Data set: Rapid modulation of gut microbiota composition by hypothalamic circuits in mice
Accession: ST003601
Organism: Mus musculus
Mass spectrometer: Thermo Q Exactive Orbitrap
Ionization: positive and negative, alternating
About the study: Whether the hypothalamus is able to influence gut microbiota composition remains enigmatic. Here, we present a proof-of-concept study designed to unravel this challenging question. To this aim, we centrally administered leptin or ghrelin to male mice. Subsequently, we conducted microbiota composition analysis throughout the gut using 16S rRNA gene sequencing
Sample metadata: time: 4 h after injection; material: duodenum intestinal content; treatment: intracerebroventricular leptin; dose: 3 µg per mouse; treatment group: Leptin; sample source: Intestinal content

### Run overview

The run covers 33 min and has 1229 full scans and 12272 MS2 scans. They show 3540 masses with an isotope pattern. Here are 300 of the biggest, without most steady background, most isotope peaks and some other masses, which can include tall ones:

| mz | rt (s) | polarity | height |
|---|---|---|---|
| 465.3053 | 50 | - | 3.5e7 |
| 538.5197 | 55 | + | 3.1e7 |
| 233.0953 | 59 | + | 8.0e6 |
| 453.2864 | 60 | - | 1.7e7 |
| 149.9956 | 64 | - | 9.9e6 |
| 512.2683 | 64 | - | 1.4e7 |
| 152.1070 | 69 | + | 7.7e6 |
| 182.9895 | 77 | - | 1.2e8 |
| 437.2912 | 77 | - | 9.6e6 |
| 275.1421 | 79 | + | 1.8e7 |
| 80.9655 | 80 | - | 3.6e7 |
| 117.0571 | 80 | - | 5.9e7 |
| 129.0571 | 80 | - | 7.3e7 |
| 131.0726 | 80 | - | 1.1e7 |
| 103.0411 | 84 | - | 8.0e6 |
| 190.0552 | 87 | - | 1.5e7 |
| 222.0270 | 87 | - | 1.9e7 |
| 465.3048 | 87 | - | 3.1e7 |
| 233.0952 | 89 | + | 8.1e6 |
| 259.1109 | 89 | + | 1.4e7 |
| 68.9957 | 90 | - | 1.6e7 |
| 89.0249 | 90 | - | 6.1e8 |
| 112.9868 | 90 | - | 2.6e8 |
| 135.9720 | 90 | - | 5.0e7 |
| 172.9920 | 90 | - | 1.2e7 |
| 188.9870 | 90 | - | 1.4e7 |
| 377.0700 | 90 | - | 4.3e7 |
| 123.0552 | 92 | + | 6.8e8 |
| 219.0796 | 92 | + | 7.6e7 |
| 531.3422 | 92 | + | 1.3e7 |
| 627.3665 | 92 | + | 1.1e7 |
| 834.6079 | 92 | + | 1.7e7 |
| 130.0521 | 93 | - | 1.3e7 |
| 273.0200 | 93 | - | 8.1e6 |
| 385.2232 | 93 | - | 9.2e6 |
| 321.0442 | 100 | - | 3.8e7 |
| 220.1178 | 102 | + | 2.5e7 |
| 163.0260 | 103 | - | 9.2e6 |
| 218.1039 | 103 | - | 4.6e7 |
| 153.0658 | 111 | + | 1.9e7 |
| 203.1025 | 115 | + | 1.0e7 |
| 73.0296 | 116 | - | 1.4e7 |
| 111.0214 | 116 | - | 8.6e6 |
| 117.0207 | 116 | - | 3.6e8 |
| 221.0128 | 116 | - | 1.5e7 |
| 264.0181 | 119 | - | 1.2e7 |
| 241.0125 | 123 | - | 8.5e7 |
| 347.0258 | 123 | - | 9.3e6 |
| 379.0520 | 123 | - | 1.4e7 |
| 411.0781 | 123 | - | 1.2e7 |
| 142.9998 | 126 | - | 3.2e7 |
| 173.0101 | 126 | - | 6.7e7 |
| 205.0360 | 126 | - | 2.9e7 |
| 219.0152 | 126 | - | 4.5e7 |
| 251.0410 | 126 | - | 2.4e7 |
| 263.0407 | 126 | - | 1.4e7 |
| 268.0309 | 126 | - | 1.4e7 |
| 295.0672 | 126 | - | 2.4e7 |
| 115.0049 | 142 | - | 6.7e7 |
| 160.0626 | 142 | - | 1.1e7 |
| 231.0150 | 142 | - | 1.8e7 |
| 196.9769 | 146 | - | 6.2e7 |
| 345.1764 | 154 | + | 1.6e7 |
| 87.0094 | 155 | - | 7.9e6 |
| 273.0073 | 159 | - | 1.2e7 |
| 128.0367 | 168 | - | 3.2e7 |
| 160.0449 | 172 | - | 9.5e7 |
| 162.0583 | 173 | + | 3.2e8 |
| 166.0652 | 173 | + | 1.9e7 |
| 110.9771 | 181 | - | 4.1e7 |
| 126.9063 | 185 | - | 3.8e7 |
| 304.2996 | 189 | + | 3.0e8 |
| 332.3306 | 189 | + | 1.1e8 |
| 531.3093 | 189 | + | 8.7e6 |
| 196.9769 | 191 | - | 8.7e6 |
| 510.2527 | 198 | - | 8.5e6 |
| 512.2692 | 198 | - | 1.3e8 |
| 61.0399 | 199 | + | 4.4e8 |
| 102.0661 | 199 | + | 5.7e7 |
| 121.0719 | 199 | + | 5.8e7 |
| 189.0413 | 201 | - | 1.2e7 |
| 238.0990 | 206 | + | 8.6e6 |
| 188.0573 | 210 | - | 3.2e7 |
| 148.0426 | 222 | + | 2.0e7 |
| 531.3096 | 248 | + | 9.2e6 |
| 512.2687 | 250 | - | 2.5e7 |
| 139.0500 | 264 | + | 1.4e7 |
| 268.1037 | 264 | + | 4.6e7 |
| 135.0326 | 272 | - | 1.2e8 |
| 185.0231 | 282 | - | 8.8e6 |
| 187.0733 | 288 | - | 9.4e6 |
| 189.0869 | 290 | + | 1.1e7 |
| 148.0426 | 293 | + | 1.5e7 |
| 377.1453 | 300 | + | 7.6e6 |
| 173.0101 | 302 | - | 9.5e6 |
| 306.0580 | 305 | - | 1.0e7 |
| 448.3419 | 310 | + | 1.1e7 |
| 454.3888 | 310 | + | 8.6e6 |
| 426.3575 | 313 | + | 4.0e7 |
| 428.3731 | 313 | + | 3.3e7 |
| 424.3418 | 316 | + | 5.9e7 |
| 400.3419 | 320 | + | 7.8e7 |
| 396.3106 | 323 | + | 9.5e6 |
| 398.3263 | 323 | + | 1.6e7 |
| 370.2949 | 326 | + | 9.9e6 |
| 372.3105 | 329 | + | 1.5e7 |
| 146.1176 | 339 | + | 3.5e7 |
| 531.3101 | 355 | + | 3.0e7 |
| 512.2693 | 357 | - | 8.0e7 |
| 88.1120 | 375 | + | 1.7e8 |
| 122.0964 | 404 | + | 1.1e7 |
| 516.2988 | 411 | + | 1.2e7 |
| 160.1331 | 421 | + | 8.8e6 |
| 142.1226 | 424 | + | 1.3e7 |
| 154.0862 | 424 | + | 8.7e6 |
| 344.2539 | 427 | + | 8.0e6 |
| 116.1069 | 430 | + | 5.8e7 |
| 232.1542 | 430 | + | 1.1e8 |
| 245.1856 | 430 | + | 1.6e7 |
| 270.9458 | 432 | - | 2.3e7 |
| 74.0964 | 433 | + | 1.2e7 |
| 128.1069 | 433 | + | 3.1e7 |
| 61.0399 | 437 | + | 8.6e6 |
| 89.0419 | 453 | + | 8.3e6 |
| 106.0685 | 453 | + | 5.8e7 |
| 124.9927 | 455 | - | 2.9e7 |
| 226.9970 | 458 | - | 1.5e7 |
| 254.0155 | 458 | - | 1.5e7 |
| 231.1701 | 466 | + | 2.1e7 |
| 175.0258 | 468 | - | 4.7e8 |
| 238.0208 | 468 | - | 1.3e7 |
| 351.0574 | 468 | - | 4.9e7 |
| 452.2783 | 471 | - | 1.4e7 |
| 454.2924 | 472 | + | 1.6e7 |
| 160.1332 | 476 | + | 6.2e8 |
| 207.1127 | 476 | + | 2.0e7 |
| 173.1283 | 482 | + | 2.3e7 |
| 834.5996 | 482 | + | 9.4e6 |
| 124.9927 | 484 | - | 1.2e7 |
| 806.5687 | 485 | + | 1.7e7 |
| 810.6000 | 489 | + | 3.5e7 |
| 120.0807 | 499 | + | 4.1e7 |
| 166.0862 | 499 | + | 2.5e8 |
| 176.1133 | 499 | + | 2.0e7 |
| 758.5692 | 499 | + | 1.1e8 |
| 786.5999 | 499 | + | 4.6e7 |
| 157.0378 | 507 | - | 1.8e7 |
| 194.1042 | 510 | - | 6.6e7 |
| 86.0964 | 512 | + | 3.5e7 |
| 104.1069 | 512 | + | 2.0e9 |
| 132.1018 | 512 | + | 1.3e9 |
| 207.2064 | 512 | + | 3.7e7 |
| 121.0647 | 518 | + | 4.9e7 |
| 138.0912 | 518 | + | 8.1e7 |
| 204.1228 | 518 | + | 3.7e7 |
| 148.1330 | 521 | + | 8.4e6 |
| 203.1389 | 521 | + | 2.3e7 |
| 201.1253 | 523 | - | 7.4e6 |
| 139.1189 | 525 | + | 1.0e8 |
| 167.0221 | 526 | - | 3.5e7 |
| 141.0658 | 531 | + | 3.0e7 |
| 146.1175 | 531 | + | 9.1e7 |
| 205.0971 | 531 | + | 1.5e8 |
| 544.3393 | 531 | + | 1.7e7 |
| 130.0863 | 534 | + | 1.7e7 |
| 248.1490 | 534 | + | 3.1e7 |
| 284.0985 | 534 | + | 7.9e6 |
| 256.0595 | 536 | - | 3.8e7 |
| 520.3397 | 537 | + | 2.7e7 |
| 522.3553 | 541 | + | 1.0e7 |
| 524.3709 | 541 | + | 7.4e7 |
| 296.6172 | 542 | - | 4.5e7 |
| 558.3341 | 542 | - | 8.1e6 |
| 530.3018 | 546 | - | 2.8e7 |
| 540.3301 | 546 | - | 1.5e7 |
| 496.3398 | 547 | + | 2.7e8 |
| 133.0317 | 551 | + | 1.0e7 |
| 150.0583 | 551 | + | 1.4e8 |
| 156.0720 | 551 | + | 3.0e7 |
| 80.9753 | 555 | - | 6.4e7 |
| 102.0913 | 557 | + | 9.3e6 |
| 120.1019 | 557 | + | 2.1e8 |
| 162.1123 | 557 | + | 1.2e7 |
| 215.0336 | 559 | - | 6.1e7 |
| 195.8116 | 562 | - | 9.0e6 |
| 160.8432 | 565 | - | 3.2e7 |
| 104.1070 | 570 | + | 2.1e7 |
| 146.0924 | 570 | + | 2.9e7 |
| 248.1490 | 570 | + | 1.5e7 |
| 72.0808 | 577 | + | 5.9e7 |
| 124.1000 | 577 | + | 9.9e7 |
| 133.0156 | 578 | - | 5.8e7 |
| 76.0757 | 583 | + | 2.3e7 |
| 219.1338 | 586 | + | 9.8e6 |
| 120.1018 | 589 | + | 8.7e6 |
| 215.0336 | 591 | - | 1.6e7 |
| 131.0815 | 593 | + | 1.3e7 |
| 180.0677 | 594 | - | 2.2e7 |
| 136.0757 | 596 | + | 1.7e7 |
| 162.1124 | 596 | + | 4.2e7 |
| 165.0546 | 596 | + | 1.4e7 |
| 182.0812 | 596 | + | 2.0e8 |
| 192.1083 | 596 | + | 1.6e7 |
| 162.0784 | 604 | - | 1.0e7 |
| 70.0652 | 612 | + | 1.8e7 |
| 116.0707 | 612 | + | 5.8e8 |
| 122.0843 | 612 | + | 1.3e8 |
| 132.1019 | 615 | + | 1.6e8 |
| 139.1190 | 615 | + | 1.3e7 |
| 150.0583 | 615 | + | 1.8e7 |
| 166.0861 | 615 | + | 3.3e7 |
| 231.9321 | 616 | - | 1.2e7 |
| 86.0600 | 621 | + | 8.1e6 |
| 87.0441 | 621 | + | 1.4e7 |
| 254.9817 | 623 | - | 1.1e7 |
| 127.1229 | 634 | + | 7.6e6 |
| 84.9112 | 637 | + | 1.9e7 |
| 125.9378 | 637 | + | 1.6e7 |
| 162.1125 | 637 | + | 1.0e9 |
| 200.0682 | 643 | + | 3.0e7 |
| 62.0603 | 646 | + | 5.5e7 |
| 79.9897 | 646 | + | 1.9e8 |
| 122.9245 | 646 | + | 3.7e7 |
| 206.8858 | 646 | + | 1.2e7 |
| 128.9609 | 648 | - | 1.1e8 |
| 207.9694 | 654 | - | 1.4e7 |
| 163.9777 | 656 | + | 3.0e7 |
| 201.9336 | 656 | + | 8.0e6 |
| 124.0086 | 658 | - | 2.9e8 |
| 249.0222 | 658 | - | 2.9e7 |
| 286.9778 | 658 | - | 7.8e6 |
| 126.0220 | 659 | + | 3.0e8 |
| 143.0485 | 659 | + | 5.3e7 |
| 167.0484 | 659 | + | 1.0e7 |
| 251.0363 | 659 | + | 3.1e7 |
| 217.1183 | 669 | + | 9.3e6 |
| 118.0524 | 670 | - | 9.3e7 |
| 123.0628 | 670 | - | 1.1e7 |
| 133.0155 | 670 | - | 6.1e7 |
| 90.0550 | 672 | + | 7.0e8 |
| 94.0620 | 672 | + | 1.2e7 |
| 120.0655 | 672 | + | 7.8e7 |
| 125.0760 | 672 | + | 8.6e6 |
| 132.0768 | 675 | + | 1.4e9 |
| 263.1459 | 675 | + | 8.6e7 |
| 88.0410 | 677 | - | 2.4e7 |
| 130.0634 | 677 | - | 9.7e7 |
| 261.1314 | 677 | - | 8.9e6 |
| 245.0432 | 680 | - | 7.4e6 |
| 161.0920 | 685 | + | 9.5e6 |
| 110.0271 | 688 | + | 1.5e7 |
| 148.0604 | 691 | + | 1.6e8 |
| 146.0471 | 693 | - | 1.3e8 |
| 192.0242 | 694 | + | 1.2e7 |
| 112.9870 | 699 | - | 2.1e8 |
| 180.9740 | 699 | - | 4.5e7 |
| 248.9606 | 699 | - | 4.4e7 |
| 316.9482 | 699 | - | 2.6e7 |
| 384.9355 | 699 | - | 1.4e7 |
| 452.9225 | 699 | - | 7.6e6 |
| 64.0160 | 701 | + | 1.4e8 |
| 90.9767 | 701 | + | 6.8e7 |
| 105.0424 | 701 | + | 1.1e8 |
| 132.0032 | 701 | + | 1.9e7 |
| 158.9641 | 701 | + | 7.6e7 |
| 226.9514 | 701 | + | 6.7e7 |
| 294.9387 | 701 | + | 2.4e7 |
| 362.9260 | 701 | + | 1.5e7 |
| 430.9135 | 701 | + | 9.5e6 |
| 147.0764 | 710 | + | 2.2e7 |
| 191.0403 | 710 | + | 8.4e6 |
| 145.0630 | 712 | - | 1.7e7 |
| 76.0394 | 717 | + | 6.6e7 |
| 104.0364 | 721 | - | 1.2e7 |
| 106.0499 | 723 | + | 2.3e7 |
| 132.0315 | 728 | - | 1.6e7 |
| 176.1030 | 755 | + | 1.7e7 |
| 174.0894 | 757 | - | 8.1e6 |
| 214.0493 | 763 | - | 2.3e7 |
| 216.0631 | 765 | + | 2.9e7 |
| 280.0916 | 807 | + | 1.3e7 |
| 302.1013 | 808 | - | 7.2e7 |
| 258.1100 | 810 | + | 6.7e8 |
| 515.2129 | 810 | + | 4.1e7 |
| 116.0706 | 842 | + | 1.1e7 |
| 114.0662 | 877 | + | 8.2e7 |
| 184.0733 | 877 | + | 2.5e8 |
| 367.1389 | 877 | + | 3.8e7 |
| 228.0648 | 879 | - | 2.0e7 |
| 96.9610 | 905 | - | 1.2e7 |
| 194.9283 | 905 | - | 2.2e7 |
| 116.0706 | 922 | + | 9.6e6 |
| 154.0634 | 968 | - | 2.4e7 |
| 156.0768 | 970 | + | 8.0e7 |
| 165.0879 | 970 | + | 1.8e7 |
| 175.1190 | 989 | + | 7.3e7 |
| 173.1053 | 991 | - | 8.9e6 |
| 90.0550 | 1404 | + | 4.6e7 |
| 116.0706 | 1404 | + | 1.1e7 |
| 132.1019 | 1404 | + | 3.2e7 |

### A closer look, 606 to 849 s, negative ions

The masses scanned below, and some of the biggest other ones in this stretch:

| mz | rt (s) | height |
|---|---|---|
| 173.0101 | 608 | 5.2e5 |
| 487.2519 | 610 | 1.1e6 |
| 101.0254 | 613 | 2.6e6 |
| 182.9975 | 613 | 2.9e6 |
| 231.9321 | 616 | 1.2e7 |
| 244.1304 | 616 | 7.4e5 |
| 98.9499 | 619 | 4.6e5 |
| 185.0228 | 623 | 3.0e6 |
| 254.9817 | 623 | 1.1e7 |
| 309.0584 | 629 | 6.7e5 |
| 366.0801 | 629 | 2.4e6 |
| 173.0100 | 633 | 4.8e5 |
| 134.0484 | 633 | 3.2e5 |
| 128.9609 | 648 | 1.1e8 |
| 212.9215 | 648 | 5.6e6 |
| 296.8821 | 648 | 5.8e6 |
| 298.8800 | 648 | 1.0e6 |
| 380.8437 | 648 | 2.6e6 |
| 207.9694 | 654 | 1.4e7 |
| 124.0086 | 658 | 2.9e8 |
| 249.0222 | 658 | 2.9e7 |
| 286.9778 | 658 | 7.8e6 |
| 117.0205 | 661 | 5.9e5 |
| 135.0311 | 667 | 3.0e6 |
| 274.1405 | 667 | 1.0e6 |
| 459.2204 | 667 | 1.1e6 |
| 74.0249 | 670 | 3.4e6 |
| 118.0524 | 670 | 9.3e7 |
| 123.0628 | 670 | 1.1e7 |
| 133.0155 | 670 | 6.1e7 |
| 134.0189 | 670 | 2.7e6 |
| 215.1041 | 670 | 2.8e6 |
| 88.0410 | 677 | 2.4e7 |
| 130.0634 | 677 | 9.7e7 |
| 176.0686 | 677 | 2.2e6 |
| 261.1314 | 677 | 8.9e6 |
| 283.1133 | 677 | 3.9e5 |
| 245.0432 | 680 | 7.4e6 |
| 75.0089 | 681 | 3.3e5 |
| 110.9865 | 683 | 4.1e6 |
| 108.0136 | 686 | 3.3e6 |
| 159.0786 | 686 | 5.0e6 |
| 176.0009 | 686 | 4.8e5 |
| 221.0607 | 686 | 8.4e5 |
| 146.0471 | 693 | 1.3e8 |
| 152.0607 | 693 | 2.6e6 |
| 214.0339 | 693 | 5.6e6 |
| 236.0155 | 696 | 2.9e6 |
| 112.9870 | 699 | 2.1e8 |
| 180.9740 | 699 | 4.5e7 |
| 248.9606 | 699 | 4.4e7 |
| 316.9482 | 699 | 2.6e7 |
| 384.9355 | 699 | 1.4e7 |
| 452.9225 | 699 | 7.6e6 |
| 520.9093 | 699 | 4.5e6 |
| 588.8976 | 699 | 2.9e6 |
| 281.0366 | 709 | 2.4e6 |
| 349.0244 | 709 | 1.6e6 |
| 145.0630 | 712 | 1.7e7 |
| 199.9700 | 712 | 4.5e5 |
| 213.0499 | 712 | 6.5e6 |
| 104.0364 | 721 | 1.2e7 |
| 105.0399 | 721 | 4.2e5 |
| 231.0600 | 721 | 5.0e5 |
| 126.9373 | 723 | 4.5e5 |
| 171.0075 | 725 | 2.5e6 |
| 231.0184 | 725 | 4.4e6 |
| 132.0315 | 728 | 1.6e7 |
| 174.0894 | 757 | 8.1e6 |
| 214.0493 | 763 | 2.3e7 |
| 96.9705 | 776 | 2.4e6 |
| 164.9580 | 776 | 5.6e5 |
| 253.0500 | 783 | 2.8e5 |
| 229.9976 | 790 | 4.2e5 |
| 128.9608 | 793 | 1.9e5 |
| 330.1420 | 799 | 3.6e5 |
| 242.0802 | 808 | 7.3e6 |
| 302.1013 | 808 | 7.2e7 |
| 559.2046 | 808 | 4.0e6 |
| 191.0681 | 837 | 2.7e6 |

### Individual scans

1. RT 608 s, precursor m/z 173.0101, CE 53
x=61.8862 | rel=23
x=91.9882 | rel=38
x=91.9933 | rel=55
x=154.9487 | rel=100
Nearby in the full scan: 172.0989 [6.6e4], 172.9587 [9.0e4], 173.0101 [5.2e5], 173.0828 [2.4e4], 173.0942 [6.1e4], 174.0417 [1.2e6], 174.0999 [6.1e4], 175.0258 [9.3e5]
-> Reads as inorganic or metal-containing ion. A better scan would help confirm this. Confidence 0.78.

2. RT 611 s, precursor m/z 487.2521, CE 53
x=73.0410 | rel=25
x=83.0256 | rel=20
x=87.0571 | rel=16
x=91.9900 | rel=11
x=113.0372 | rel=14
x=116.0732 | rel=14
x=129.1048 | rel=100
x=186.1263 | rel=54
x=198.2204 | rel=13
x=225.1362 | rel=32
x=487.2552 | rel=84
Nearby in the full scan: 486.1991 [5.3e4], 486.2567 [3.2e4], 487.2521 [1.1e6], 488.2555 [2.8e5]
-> Low-mass fragments fit 83.0256 C3H3N2O-, 73.0410 C2H5N2O-.

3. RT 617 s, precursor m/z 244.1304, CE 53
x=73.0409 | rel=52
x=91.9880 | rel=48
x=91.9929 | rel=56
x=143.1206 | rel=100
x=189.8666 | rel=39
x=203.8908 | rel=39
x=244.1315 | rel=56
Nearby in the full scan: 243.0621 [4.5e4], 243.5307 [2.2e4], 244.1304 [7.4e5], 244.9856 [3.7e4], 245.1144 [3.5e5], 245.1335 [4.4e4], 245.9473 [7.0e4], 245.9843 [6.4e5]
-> Composition C10H18N3O4-; not identified further. A better scan would help confirm this. Some main peaks are unassigned, so the spectrum may be mixed.

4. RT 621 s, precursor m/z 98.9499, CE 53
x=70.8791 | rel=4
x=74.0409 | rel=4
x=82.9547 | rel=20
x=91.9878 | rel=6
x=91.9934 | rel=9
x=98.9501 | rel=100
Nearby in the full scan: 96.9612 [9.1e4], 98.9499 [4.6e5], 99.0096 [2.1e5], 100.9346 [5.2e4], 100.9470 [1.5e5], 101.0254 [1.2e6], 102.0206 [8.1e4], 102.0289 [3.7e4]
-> Reads as inorganic or metal-containing ion. Confidence 0.65.

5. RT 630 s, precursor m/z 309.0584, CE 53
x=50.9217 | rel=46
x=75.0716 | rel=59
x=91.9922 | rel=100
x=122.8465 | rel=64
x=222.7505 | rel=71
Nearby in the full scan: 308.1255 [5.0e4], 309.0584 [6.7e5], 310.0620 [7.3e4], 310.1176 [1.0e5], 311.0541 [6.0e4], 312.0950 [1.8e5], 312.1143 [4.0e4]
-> Composition C10H17N2O5S2-; not identified further. A better scan would help confirm this. Some main peaks are unassigned, so the spectrum may be mixed.

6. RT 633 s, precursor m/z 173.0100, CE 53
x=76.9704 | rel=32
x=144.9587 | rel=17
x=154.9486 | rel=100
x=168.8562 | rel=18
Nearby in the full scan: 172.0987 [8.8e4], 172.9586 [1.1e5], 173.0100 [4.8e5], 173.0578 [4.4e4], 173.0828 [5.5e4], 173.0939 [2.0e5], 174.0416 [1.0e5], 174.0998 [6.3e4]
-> Reads as inorganic or metal-containing ion. Confidence 0.65.

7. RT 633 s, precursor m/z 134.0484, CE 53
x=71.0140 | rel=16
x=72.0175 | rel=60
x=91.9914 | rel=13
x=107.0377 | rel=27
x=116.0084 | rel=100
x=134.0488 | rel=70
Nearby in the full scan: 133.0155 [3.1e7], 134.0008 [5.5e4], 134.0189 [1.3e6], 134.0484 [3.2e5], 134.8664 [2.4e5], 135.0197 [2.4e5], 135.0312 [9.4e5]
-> Unassigned. The spectrum may be mixed.

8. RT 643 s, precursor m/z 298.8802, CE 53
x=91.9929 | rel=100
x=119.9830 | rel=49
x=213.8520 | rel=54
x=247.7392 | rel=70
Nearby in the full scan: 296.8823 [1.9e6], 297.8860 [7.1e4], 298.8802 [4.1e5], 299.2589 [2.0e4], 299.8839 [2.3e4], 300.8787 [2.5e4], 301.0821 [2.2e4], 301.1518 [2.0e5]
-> Reads as inorganic or metal-containing ion. Confidence 0.65.

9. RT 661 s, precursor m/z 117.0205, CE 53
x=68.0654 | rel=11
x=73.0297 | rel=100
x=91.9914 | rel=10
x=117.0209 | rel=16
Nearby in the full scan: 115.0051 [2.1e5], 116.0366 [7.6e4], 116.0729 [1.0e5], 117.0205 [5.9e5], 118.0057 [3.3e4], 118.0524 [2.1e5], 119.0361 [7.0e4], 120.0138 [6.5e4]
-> Best ion formula, uncertain: C5HN4-. This ion alone may not settle the call.

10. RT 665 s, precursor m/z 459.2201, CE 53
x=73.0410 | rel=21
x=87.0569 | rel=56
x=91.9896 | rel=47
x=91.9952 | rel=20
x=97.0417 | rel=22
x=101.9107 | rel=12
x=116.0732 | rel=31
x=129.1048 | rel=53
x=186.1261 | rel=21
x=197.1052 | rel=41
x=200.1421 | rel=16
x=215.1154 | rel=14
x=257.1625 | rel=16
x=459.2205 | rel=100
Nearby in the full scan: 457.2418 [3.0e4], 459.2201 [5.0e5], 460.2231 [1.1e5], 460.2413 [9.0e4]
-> Best ion formula, uncertain: C18H31N6O8-. Confidence 0.66.
Assigned peaks:
  459.2205 C18H31N6O8- (precursor)
  257.1625 C11H21N4O3-
  215.1154 C8H15N4O3-
  197.1052 C8H13N4O2-
  97.0417 C4H5N2O-
  87.0569 C3H7N2O-
  73.0410 C2H5N2O-

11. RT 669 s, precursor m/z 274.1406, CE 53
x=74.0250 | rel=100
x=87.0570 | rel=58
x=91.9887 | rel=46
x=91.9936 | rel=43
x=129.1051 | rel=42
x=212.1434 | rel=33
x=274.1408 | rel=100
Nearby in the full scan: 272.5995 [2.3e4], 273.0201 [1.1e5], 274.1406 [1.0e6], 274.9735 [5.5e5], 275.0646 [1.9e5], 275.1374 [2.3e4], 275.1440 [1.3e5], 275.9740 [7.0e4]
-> Likely formula C11H21N3O5 ([M-H]-, ion C11H20N3O5-).

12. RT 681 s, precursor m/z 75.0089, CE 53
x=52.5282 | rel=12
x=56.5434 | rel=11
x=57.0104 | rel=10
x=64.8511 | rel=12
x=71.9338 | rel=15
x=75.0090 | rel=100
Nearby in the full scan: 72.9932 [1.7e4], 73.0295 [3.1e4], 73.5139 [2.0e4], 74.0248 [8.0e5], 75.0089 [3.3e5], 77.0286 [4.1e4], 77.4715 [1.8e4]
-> Best ion formula, uncertain: C2H3O3-. Possibly formed in the source.

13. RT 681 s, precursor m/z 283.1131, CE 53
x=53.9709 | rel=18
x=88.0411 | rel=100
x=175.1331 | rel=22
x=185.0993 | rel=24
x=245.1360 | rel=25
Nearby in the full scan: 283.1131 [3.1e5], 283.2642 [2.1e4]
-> Best ion formula, uncertain: C8H16N6NaO4-. This ion alone may not settle the call. Confidence 0.75.
Assigned peaks:
  88.0411 C3H6NO2-

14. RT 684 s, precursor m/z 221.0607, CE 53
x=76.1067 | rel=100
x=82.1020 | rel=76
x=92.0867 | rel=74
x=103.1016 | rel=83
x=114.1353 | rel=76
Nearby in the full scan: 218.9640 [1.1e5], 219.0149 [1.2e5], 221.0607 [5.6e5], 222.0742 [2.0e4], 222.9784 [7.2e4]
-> Best ion formula, uncertain: C15H9O2-. Some main peaks are unassigned, so the spectrum may be mixed.

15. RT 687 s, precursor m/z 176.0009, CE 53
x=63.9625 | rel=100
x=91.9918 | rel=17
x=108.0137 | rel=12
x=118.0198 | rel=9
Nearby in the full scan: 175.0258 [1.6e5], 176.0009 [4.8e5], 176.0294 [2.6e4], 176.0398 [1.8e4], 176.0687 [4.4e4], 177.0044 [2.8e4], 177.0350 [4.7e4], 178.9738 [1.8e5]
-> Reads as inorganic or metal-containing ion. Confidence 0.80.

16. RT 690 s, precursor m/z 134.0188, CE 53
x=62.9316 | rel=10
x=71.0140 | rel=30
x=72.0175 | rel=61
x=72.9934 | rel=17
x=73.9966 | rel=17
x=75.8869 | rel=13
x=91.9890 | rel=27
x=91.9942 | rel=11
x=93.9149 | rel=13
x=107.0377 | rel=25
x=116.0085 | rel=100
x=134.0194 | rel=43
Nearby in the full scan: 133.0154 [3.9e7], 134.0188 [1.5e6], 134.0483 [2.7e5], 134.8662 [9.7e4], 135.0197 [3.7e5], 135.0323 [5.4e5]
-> Best ion formula, uncertain: C5HN4O-. What was isolated is the M+1 isotope of that ion.

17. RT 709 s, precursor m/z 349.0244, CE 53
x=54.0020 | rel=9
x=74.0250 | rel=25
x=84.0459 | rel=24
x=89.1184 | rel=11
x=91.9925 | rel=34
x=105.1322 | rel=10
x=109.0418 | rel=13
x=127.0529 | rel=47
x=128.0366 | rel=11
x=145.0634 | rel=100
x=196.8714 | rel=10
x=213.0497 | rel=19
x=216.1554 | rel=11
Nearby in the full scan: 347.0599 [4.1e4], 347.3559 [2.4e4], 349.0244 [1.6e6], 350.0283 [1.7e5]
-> Low-mass fragments fit 84.0459 C4H6NO-, 74.0250 C2H4NO2-.

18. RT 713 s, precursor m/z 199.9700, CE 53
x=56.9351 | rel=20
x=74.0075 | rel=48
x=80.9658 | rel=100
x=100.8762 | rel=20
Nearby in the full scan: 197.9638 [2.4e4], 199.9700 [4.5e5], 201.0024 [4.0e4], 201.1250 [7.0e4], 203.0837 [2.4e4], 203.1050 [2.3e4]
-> Reads as inorganic or metal-containing ion. Confidence 0.65.

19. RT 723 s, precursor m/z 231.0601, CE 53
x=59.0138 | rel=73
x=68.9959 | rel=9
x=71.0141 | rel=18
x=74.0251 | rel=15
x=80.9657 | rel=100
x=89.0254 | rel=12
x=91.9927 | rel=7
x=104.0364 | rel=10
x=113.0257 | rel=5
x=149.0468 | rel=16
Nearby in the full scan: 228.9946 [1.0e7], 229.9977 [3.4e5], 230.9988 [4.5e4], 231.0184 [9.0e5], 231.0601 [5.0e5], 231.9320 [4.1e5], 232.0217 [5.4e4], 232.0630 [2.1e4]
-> Low-mass fragments fit 149.0468 C6H5N4O-, 74.0251 C2H4NO2-, 71.0141 C3H3O2-, 59.0138 C2H3O2-. The spectrum may be mixed.

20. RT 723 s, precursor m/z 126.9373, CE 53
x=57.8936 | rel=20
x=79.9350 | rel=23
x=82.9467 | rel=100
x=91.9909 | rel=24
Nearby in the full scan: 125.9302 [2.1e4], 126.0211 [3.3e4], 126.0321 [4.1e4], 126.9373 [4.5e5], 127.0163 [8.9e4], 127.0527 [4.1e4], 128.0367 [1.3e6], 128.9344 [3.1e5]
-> Reads as inorganic or metal-containing ion. Confidence 0.65.

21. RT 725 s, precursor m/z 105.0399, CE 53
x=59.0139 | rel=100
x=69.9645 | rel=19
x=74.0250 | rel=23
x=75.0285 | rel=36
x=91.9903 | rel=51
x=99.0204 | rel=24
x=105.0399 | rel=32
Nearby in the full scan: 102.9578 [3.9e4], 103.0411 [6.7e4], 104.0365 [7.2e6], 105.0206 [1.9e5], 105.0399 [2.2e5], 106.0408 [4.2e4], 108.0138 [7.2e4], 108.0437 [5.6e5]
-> Mass differences fit CH2O to 75.0285.

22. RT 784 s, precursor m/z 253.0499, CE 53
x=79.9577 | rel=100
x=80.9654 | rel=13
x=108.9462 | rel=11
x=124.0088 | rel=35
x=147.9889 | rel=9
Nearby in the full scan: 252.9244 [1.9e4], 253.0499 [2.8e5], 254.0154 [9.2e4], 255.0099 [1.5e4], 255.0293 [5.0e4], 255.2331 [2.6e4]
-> Likely calcium adduct ion: CaC9H13N2O4-. Confidence 0.68.

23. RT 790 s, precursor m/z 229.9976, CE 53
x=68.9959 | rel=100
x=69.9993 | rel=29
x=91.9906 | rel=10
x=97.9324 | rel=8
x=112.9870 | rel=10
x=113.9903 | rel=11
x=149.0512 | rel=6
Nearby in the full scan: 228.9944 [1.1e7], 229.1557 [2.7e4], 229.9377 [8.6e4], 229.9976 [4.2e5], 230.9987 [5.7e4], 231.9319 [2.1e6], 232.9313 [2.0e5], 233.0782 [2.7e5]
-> Best ion formula, uncertain: C4H3F6O4-. What was isolated is the M+1 isotope of that ion. Confidence 0.79.

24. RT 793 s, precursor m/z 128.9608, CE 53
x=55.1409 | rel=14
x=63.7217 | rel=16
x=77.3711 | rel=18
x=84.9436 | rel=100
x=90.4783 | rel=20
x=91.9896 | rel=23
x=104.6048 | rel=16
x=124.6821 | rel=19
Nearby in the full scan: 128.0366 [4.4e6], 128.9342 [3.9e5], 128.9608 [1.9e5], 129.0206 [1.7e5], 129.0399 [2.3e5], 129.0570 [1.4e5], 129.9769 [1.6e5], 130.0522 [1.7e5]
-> Reads as inorganic or metal-containing ion. A better scan would help confirm this. Confidence 0.78. The spectrum may be mixed.

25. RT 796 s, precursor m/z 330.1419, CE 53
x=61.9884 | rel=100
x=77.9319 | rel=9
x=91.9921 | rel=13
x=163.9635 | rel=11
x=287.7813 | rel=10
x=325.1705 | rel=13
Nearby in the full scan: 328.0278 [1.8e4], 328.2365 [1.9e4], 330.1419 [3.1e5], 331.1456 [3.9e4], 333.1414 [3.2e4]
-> No confident match or formula.

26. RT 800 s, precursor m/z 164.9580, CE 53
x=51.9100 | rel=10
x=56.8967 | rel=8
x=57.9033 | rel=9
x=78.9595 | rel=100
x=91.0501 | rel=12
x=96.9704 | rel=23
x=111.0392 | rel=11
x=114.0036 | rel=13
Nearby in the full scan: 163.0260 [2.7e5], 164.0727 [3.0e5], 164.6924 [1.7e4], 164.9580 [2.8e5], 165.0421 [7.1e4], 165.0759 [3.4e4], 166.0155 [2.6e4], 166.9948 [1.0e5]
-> Reads as inorganic or metal-containing ion. Confidence 0.65.

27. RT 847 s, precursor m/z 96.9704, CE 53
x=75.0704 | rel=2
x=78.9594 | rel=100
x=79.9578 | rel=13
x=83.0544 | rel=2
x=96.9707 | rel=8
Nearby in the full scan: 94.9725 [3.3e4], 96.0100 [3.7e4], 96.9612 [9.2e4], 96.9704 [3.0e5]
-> Reads as inorganic or metal-containing ion. Confidence 0.65.

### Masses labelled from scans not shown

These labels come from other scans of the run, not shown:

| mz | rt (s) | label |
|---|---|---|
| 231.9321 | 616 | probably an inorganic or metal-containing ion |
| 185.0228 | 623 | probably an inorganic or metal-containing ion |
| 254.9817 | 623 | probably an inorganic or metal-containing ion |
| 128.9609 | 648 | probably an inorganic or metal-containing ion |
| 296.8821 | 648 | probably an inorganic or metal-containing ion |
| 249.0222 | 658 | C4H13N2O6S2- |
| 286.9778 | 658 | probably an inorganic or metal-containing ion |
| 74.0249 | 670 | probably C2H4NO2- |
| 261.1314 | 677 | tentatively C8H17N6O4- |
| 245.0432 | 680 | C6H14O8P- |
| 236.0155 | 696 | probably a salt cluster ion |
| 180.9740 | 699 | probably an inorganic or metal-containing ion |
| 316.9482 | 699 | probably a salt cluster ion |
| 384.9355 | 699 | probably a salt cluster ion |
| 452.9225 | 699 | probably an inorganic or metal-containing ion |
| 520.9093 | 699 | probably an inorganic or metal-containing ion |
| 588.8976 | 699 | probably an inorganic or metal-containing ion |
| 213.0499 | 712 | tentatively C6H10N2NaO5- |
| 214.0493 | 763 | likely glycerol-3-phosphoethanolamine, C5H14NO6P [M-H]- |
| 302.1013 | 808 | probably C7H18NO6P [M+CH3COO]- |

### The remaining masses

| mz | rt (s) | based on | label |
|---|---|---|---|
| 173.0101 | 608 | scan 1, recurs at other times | probably an inorganic or metal-containing ion (perhaps background, or a peak's tail) |
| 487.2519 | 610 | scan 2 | not assigned |
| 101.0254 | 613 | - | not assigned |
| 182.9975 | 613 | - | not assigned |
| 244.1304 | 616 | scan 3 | probably C10H18N3O4- (the spectrum may be mixed) |
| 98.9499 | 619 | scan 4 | probably an inorganic or metal-containing ion |
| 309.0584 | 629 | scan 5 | probably C10H17N2O5S2- (the spectrum may be mixed) |
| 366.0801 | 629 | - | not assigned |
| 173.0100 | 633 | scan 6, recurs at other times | probably an inorganic or metal-containing ion (perhaps background, or a peak's tail) |
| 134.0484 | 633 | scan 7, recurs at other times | not assigned (perhaps background, or a peak's tail) |
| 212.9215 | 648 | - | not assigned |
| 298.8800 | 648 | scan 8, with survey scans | probably an isotope peak of 296.8821 |
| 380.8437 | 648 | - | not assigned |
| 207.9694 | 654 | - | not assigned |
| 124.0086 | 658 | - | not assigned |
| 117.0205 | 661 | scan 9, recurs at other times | tentatively C5HN4- (perhaps background, or a peak's tail) |
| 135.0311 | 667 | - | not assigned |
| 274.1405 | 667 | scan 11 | probably C11H21N3O5 [M-H]- |
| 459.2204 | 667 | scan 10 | tentatively C18H31N6O8- |
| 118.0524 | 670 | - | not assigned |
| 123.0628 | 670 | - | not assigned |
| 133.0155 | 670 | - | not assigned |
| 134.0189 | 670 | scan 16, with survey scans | probably an isotope peak of 133.0155 |
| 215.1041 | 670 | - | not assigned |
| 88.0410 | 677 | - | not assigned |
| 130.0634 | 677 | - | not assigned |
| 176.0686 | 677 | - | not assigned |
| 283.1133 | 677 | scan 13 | tentatively C8H16N6NaO4- |
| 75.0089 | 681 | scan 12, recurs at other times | tentatively C2H3O3- (perhaps background, or a peak's tail) |
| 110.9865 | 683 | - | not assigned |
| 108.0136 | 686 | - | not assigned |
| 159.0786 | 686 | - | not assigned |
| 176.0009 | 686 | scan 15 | probably an inorganic or metal-containing ion |
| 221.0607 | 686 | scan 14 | tentatively C15H9O2- (the spectrum may be mixed) |
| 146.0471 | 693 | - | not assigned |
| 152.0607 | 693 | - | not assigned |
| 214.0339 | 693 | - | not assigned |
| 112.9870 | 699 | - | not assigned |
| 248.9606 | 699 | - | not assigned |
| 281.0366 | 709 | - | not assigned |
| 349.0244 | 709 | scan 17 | not assigned |
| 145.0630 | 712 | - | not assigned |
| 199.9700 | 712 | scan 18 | probably an inorganic or metal-containing ion |
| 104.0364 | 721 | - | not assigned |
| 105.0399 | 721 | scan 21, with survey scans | probably an isotope peak of 104.0364 |
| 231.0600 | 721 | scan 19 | not assigned |
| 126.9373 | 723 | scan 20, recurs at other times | probably an inorganic or metal-containing ion (perhaps background, or a peak's tail) |
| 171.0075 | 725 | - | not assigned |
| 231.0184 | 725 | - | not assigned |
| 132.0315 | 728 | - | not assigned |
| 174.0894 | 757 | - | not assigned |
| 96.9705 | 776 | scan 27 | probably an inorganic or metal-containing ion |
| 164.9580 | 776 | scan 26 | probably an inorganic or metal-containing ion |
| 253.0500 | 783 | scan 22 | probably a calcium adduct ion |
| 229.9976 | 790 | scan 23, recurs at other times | perhaps an isotope peak of C4H3F6O4- (perhaps background, or a peak's tail) |
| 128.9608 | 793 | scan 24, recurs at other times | probably an inorganic or metal-containing ion (perhaps background, or a peak's tail) |
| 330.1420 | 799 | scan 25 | not assigned |
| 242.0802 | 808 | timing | probably [M-H]- of the molecule that gives 302.1013 (C7H18NO6P) |
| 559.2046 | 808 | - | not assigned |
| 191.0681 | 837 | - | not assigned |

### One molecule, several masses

- At 808 s, 2 masses probably come from one molecule, C7H18NO6P: 302.1013 [M+CH3COO]- and 242.0802 [M-H]-.